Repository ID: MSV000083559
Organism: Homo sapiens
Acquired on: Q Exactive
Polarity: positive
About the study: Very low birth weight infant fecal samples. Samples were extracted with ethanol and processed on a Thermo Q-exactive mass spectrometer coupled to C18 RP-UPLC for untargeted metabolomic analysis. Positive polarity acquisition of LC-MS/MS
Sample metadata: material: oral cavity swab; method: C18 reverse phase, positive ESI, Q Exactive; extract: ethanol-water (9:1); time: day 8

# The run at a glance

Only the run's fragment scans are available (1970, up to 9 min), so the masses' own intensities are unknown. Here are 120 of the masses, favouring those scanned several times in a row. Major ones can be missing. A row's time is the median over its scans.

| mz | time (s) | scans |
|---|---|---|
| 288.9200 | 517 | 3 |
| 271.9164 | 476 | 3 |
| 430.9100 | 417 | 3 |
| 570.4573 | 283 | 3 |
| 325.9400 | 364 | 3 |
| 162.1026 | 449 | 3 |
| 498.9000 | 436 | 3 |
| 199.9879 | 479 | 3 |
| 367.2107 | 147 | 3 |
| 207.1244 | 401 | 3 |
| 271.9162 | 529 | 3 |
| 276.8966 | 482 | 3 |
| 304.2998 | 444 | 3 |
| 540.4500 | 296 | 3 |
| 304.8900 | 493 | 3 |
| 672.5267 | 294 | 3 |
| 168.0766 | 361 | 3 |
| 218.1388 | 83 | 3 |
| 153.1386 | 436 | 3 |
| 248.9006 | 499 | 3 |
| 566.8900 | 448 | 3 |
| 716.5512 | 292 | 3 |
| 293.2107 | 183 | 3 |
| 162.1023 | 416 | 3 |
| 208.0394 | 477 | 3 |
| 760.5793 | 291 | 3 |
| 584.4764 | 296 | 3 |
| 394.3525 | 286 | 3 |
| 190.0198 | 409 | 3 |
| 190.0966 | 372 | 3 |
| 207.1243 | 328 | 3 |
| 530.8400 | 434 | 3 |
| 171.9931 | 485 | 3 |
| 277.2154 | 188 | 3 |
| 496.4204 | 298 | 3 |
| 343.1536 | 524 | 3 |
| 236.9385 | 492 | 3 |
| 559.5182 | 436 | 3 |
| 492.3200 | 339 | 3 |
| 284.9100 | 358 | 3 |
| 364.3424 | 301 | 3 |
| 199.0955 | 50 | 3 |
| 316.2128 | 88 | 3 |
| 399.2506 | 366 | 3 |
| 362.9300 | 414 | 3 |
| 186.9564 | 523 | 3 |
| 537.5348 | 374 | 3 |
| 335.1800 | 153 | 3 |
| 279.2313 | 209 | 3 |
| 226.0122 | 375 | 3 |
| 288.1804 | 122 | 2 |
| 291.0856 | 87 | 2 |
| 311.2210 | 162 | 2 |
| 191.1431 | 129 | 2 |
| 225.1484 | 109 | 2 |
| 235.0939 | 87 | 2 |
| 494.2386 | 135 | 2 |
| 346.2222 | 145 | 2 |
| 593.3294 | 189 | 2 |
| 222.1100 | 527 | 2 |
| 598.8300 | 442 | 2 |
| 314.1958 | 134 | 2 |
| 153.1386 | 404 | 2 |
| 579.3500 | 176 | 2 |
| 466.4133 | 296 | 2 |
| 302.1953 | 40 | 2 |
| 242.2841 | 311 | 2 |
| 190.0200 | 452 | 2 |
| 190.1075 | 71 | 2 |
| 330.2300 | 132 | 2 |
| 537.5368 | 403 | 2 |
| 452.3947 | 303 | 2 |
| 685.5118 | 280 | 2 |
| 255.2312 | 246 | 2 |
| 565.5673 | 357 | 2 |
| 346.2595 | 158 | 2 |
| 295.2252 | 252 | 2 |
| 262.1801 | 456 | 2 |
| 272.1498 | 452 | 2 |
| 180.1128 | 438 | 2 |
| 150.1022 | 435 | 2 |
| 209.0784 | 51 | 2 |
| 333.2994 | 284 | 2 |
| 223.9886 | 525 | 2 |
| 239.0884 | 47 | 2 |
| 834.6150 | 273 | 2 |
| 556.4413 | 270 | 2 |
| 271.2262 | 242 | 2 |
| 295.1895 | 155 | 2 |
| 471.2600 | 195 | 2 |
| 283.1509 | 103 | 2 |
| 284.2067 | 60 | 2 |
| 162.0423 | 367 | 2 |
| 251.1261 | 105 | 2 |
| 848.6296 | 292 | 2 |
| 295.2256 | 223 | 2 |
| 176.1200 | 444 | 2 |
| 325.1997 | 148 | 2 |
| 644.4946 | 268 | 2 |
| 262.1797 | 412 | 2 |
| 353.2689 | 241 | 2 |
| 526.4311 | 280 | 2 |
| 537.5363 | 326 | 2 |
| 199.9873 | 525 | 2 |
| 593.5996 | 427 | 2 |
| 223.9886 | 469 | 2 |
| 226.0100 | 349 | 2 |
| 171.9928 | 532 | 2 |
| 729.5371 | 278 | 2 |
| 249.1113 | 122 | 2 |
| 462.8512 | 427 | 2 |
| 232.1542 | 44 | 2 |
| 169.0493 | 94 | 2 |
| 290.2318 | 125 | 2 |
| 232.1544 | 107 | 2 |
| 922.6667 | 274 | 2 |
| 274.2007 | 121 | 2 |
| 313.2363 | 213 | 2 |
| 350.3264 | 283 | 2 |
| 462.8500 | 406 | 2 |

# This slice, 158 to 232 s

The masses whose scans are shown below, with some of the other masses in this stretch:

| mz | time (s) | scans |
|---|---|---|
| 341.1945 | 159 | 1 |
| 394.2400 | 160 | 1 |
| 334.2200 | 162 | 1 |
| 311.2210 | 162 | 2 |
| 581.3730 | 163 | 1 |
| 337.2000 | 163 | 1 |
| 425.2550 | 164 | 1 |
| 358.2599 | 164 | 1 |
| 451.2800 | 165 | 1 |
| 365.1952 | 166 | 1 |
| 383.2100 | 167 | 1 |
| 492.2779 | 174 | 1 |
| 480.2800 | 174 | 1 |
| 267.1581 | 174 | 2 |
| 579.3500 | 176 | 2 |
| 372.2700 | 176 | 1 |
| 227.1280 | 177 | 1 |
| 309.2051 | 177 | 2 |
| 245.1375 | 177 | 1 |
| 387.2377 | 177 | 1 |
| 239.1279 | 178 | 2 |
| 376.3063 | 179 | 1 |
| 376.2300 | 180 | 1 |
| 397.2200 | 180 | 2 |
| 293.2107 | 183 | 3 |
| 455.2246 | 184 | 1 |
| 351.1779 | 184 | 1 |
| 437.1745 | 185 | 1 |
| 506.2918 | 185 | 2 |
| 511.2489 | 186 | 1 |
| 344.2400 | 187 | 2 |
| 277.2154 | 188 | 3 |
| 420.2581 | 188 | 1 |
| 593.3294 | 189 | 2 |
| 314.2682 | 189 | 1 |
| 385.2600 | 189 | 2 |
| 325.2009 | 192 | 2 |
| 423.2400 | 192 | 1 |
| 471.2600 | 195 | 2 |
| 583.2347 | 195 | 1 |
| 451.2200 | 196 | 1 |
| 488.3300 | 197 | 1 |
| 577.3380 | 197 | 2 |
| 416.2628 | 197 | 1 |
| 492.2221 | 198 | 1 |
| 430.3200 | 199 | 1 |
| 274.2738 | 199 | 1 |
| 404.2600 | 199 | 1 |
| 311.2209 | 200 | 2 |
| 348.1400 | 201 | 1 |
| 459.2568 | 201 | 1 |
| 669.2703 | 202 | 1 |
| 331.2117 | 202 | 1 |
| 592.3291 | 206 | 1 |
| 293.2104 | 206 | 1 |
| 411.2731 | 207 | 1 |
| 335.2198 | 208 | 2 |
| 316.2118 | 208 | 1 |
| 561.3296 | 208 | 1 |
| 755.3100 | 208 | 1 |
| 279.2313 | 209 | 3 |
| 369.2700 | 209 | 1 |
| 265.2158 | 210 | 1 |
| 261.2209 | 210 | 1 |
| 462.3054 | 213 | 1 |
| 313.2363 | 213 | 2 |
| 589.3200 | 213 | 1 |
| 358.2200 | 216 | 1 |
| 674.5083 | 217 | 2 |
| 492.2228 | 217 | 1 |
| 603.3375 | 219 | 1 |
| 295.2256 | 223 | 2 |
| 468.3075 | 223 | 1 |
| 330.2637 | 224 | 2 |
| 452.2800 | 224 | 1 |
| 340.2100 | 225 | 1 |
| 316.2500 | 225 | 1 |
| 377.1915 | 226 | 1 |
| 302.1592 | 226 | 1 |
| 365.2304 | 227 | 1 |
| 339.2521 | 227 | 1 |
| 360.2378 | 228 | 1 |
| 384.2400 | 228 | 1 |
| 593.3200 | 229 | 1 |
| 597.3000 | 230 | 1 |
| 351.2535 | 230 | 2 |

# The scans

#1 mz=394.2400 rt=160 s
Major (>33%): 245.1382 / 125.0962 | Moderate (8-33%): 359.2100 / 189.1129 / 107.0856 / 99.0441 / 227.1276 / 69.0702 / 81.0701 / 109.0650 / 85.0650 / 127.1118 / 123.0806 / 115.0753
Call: Fragments with one fitting formula: 107.0856 C8H11+, 81.0701 C6H9+, 69.0702 C5H9+. No formula scored well. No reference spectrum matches.

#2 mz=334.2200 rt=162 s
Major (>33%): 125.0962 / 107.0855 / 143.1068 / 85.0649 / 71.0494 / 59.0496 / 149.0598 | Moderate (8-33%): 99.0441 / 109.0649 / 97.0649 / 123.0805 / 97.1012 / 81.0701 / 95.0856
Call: Best ion formula, uncertain: C16H32NO6+. This ion alone may not settle the call.

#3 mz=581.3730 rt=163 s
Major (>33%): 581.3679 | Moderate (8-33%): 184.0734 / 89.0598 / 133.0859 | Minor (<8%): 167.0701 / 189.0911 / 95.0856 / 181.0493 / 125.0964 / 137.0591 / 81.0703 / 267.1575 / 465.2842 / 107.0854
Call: Fragments with one fitting formula: 107.0854 C8H11+, 95.0856 C7H11+, 89.0598 C4H9O2+, 81.0703 C6H9+. Possible markers: 89.0598 (polyethylene glycol unit). No formula scored well. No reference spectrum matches.

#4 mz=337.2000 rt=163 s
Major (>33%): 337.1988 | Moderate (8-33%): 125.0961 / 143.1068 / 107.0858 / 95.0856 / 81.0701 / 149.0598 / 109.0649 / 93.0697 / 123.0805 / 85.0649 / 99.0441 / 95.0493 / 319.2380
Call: Best ion formula, uncertain: C19H29O5+. This ion alone may not settle the call.

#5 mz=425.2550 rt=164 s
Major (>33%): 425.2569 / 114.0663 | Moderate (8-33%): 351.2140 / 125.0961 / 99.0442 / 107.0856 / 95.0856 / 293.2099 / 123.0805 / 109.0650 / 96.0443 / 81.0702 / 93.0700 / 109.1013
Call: Fragments with one fitting formula: 109.1013 C8H13+, 107.0856 C8H11+, 95.0856 C7H11+, 93.0700 C7H9+, 81.0702 C6H9+. Candidate ion formulas, none certain: C24H33N4O3+, score 0.14. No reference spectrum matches.

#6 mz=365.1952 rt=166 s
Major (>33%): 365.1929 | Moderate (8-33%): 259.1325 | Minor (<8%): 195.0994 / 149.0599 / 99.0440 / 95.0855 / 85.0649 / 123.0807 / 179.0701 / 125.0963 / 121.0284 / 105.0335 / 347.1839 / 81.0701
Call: Mass differences fit H2O to 347.1839. Fragments with one fitting formula: 95.0855 C7H11+, 81.0701 C6H9+. No formula scored well. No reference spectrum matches.

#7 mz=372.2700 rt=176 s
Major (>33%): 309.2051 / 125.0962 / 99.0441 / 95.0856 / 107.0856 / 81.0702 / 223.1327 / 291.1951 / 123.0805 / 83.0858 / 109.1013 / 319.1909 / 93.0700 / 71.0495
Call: Fragments with one fitting formula: 109.1013 C8H13+, 107.0856 C8H11+, 95.0856 C7H11+, 83.0858 C6H11+, 81.0702 C6H9+. No formula scored well. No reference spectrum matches.

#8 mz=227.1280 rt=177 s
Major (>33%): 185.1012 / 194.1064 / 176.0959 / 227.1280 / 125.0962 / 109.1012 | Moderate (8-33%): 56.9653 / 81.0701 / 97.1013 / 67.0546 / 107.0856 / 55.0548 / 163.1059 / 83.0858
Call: Mass differences fit C6H10O4 to 81.0701. Ion formula C12H19O4+; adduct and structure open. A better scan would help confirm this.

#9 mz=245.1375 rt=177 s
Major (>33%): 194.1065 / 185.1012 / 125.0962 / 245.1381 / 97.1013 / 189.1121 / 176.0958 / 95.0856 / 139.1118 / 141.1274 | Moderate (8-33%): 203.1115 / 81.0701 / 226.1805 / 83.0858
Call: Mass differences fit C6H10O5 to 83.0858. Best ion formula, uncertain: C12H21O5+.

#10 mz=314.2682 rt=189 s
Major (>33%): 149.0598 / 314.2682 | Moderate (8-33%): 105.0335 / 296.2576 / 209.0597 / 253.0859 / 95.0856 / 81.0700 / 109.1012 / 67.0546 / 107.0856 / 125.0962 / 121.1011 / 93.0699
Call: Mass differences fit H2O to 296.2576. Peaks explained: 296.2576 C18H34NO2+, 105.0335 C7H5O+, 95.0856 C7H11+, 81.0700 C6H9+. Ion formula C18H36NO3+; adduct and structure open.
Candidates for C18H35NO3 [M+H]+, with the chance of each:
  Prosopinine, CCC(=O)CCCCCCCCCC1CCC(O)C(CO)N1 (0.07)
  something else (0.93)

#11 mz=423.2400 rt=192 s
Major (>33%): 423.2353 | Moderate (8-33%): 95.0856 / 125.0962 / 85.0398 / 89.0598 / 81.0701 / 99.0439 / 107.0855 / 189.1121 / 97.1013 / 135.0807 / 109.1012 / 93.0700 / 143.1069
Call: Fragments with one fitting formula: 107.0855 C8H11+, 95.0856 C7H11+, 89.0598 C4H9O2+, 85.0398 C3H5N2O+, 81.0701 C6H9+. Possible markers: 89.0598 (polyethylene glycol unit). No formula scored well. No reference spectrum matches.

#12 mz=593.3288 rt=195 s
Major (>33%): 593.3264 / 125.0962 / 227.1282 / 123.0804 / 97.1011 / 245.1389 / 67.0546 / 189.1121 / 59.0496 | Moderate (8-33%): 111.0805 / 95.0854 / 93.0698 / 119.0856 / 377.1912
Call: Fragments with one fitting formula: 97.1011 C7H13+, 95.0854 C7H11+, 93.0698 C7H9+, 67.0546 C5H7+, 59.0496 C3H7O+. Candidate ion formulas, none certain: C32H49O10+, score 0.10. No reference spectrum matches.

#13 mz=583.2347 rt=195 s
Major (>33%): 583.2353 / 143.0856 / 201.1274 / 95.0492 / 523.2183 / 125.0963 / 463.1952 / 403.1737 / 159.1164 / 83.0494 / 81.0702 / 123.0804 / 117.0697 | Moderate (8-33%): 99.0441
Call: Mass differences fit C6H12O6 to 403.1737. Likely formula C26H40O13 ([M+Na]+, ion C26H40NaO13+). This ion alone may not settle the call.

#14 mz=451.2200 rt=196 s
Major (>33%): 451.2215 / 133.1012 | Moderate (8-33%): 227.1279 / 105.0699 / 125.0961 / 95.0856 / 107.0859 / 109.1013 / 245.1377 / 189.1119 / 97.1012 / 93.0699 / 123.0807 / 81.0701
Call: Fragments with one fitting formula: 133.1012 C10H13+, 109.1013 C8H13+, 107.0859 C8H11+, 105.0699 C8H9+, 95.0856 C7H11+. Candidate ion formulas, none certain: C20H35O11+, score 0.18. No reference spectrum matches.

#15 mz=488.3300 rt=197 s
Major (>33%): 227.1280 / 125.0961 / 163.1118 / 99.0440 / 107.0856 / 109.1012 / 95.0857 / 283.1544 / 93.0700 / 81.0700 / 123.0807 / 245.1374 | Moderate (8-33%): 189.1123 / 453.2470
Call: Fragments with one fitting formula: 109.1012 C8H13+, 107.0856 C8H11+, 95.0857 C7H11+, 93.0700 C7H9+, 81.0700 C6H9+. No formula scored well. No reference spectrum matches.

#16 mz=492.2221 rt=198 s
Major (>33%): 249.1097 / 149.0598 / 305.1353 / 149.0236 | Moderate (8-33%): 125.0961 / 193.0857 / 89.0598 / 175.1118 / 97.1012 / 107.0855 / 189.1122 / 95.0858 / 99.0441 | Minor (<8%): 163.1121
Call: Likely formula C25H30O9 ([M+NH4]+, ion C25H34NO9+). A better scan would help confirm this.

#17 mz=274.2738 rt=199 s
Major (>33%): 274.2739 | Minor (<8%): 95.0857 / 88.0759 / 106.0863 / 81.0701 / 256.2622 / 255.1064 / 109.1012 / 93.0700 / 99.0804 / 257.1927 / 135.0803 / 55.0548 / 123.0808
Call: Mass differences fit H2O to 256.2622. Fragments: 95.0857 C7H11+, 88.0759 C4H10NO+. Best ion formula, uncertain: C16H36NO2+.
Candidates, with the chance of each:
  Palmitic acid, CCCCCCCCCCCCCCCC(=O)O as [M+NH4]+ (0.22)
  Lauryldiethanolamine, CCCCCCCCCCCCN(CCO)CCO as [M+H]+ (0.04)
  something else (0.74)

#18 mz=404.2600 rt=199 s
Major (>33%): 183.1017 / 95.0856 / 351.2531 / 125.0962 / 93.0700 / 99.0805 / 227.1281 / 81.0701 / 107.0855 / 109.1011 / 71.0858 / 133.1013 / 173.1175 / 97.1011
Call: Fragments with one fitting formula: 109.1011 C8H13+, 107.0855 C8H11+, 95.0856 C7H11+, 93.0700 C7H9+, 81.0701 C6H9+. No formula scored well. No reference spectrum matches.

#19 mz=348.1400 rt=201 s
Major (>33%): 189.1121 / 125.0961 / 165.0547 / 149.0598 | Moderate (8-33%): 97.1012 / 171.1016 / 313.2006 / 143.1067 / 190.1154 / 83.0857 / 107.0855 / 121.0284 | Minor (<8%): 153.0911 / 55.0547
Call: Fragments with one fitting formula: 107.0855 C8H11+, 97.1012 C7H13+, 83.0857 C6H11+, 55.0547 C4H7+. Candidate ion formulas, none certain: C13H22N3O8+, score 0.46. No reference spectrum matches.

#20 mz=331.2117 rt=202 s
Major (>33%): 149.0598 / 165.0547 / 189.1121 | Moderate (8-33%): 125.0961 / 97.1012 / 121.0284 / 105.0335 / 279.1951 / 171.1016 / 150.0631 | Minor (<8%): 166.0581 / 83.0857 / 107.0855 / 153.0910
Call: Fragment formulas: 165.0547 C9H9O3+, 149.0598 C9H9O2+. Likely formula C17H30O6 ([M+H]+, ion C17H31O6+).

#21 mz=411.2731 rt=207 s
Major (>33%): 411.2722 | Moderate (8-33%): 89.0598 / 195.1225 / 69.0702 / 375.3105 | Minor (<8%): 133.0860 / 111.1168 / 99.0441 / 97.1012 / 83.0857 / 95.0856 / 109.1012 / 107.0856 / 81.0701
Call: Best ion formula, uncertain: C23H39O6+. This ion alone may not settle the call.

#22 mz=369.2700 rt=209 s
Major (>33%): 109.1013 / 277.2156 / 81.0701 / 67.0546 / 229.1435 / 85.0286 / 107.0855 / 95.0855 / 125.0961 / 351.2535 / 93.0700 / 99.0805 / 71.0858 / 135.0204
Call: Fragments with one fitting formula: 109.1013 C8H13+, 107.0855 C8H11+, 85.0286 C4H5O2+, 81.0701 C6H9+, 67.0546 C5H7+. No formula scored well. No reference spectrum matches.

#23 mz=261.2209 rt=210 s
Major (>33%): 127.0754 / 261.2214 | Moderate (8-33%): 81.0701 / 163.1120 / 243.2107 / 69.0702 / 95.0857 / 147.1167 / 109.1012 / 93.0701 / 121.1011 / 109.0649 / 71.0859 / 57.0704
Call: Mass differences fit H2O to 243.2107. Ion formula C18H29O+; adduct and structure open.

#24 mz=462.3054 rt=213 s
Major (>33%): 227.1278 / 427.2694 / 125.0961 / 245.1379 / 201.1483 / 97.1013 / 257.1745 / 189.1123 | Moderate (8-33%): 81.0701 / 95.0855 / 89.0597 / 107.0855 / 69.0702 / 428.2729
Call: Mass differences fit H2O + NH3 to 427.2694. Likely formula C23H40O8 ([M+NH4]+, ion C23H44NO8+).

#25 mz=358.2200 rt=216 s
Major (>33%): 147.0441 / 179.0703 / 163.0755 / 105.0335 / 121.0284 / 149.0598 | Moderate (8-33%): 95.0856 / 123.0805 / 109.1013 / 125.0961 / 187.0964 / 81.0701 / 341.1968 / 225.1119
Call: Best ion formula, uncertain: C18H32NO6+. This ion alone may not settle the call.

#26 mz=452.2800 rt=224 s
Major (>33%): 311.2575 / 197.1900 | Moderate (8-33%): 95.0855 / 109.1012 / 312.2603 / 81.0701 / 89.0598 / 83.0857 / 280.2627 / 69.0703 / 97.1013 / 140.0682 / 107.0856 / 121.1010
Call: Best ion formula, uncertain: C21H43NO7P+. A better scan would help confirm this.

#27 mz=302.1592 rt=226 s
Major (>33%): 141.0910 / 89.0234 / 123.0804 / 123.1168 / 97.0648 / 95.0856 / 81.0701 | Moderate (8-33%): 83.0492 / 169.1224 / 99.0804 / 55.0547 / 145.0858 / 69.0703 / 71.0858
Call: Mass differences fit C8H13NO5 to 99.0804. Best ion formula, uncertain: C14H24NO6+.

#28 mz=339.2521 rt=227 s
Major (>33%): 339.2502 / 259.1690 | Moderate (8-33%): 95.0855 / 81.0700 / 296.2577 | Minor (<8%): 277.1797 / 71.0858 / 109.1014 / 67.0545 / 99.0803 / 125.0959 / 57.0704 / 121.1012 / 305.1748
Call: Candidate ion formulas, none certain: C20H35O4+, score 0.59. The first would be C20H34O4 as [M+H]+. Assuming C20H35O4+: assigned product ions: 259.1690 C17H23O2+, 95.0855 C7H11+. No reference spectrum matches.

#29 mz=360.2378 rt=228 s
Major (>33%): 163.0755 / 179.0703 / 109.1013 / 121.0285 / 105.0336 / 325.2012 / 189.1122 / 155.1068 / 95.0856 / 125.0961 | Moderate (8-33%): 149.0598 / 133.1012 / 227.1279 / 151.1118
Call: Mass differences fit H2O + NH3 to 325.2012. Fragment formulas: 179.0703 C10H11O3+, 163.0755 C10H11O2+, 109.1013 C8H13+. Best ion formula, uncertain: C18H34NO6+.

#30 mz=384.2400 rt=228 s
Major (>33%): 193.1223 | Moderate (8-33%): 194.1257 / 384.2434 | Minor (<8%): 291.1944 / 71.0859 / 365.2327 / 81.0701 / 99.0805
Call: Best ion formula, uncertain: C20H34NO6+. A better scan would help confirm this.

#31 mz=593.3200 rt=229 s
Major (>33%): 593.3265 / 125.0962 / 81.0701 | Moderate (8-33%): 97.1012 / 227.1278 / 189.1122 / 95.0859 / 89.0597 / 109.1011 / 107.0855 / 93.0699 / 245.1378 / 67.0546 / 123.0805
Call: Fragments with one fitting formula: 109.1011 C8H13+, 97.1012 C7H13+, 95.0859 C7H11+, 89.0597 C4H9O2+, 81.0701 C6H9+. Possible markers: 89.0597 (polyethylene glycol unit). No formula scored well. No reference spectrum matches.

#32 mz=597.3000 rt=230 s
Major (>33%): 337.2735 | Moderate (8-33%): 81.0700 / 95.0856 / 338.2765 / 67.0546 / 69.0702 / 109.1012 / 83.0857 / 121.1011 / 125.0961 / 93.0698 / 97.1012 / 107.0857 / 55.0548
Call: A weak lead: LPI 18:2, C27H49O12P, [M+H]+.

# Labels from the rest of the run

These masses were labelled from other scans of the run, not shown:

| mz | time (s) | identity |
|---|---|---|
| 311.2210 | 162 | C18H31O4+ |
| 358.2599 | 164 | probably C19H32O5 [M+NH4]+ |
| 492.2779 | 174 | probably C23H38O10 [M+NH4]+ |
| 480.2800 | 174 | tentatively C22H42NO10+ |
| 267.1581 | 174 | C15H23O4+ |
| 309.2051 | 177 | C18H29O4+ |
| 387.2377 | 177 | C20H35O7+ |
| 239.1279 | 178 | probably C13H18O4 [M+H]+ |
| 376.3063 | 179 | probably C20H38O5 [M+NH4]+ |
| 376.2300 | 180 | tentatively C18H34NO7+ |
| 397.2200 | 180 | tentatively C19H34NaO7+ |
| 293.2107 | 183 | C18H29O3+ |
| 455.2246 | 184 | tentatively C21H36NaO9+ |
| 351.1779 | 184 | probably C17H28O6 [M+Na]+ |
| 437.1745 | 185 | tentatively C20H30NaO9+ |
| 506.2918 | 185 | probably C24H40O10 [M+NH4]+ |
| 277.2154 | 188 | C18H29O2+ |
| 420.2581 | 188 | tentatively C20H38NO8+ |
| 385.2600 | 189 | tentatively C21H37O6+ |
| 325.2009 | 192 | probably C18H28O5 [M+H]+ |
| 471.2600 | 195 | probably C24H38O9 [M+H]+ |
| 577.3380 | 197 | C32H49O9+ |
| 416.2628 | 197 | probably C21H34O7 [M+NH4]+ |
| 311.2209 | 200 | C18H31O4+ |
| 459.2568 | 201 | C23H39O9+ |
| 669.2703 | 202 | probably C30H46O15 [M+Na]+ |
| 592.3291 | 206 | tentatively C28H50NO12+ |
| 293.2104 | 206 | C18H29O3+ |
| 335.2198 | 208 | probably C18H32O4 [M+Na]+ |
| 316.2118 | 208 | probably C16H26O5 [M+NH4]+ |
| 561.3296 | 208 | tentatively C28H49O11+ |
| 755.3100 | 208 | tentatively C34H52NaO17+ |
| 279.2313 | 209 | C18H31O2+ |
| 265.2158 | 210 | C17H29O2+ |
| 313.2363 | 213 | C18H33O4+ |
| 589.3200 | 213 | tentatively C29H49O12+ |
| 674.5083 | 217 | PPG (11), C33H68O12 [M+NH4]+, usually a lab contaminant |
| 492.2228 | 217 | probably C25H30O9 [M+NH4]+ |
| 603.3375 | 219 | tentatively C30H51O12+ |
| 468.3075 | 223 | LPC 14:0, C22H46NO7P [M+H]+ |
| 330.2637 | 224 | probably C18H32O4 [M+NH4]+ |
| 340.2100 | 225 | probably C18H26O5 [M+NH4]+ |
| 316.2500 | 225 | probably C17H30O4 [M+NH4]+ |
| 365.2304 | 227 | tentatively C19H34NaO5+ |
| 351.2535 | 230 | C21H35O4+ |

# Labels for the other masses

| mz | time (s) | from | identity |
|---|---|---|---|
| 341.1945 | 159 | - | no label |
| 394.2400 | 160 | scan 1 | no label |
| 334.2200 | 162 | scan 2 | tentatively C16H32NO6+ |
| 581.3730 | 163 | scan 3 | no label |
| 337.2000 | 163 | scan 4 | tentatively C19H29O5+ |
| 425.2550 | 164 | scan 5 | no label |
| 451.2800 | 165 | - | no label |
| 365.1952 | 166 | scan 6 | no label |
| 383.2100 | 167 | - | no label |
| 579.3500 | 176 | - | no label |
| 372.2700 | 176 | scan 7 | no label |
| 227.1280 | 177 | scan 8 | probably C12H19O4+ |
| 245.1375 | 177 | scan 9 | tentatively C12H21O5+ |
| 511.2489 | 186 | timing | probably [M+Na]+ of the molecule that gives 506.2918 (C24H40O10) |
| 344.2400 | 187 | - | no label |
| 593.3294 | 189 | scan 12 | no label |
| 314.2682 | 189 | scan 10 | C18H36NO3+ |
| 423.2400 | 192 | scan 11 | no label |
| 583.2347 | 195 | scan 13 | probably C26H40O13 [M+Na]+ |
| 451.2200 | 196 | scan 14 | no label |
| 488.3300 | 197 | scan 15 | no label |
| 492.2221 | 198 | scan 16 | probably C25H30O9 [M+NH4]+ |
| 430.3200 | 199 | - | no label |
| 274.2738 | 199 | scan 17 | tentatively C16H36NO2+ |
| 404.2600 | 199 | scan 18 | no label |
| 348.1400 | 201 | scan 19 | no label |
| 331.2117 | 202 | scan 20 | probably C17H30O6 [M+H]+ |
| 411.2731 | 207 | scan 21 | tentatively C23H39O6+ |
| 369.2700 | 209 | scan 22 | no label |
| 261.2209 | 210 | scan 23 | C18H29O+ |
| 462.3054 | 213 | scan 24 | probably C23H40O8 [M+NH4]+ |
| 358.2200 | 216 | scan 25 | tentatively C18H32NO6+ |
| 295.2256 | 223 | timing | probably [M+H-H2O]+ of the molecule that gives 330.2637 (C18H32O4) |
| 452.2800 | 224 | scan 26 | tentatively C21H43NO7P+ |
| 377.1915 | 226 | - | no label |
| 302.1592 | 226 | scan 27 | tentatively C14H24NO6+ |
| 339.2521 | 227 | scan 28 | no label |
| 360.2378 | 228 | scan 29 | tentatively C18H34NO6+ |
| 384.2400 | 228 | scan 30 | tentatively C20H34NO6+ |
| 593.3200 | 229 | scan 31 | no label |
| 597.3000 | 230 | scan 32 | tentatively LPI 18:2, C27H49O12P [M+H]+ |

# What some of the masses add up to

- At 185 s, 2 masses probably come from one molecule, C24H40O10: 506.2918 [M+NH4]+ and 511.2489 [M+Na]+.
- At 224 s, 2 masses probably come from one molecule, C18H32O4: 330.2637 [M+NH4]+ and 295.2256 [M+H-H2O]+.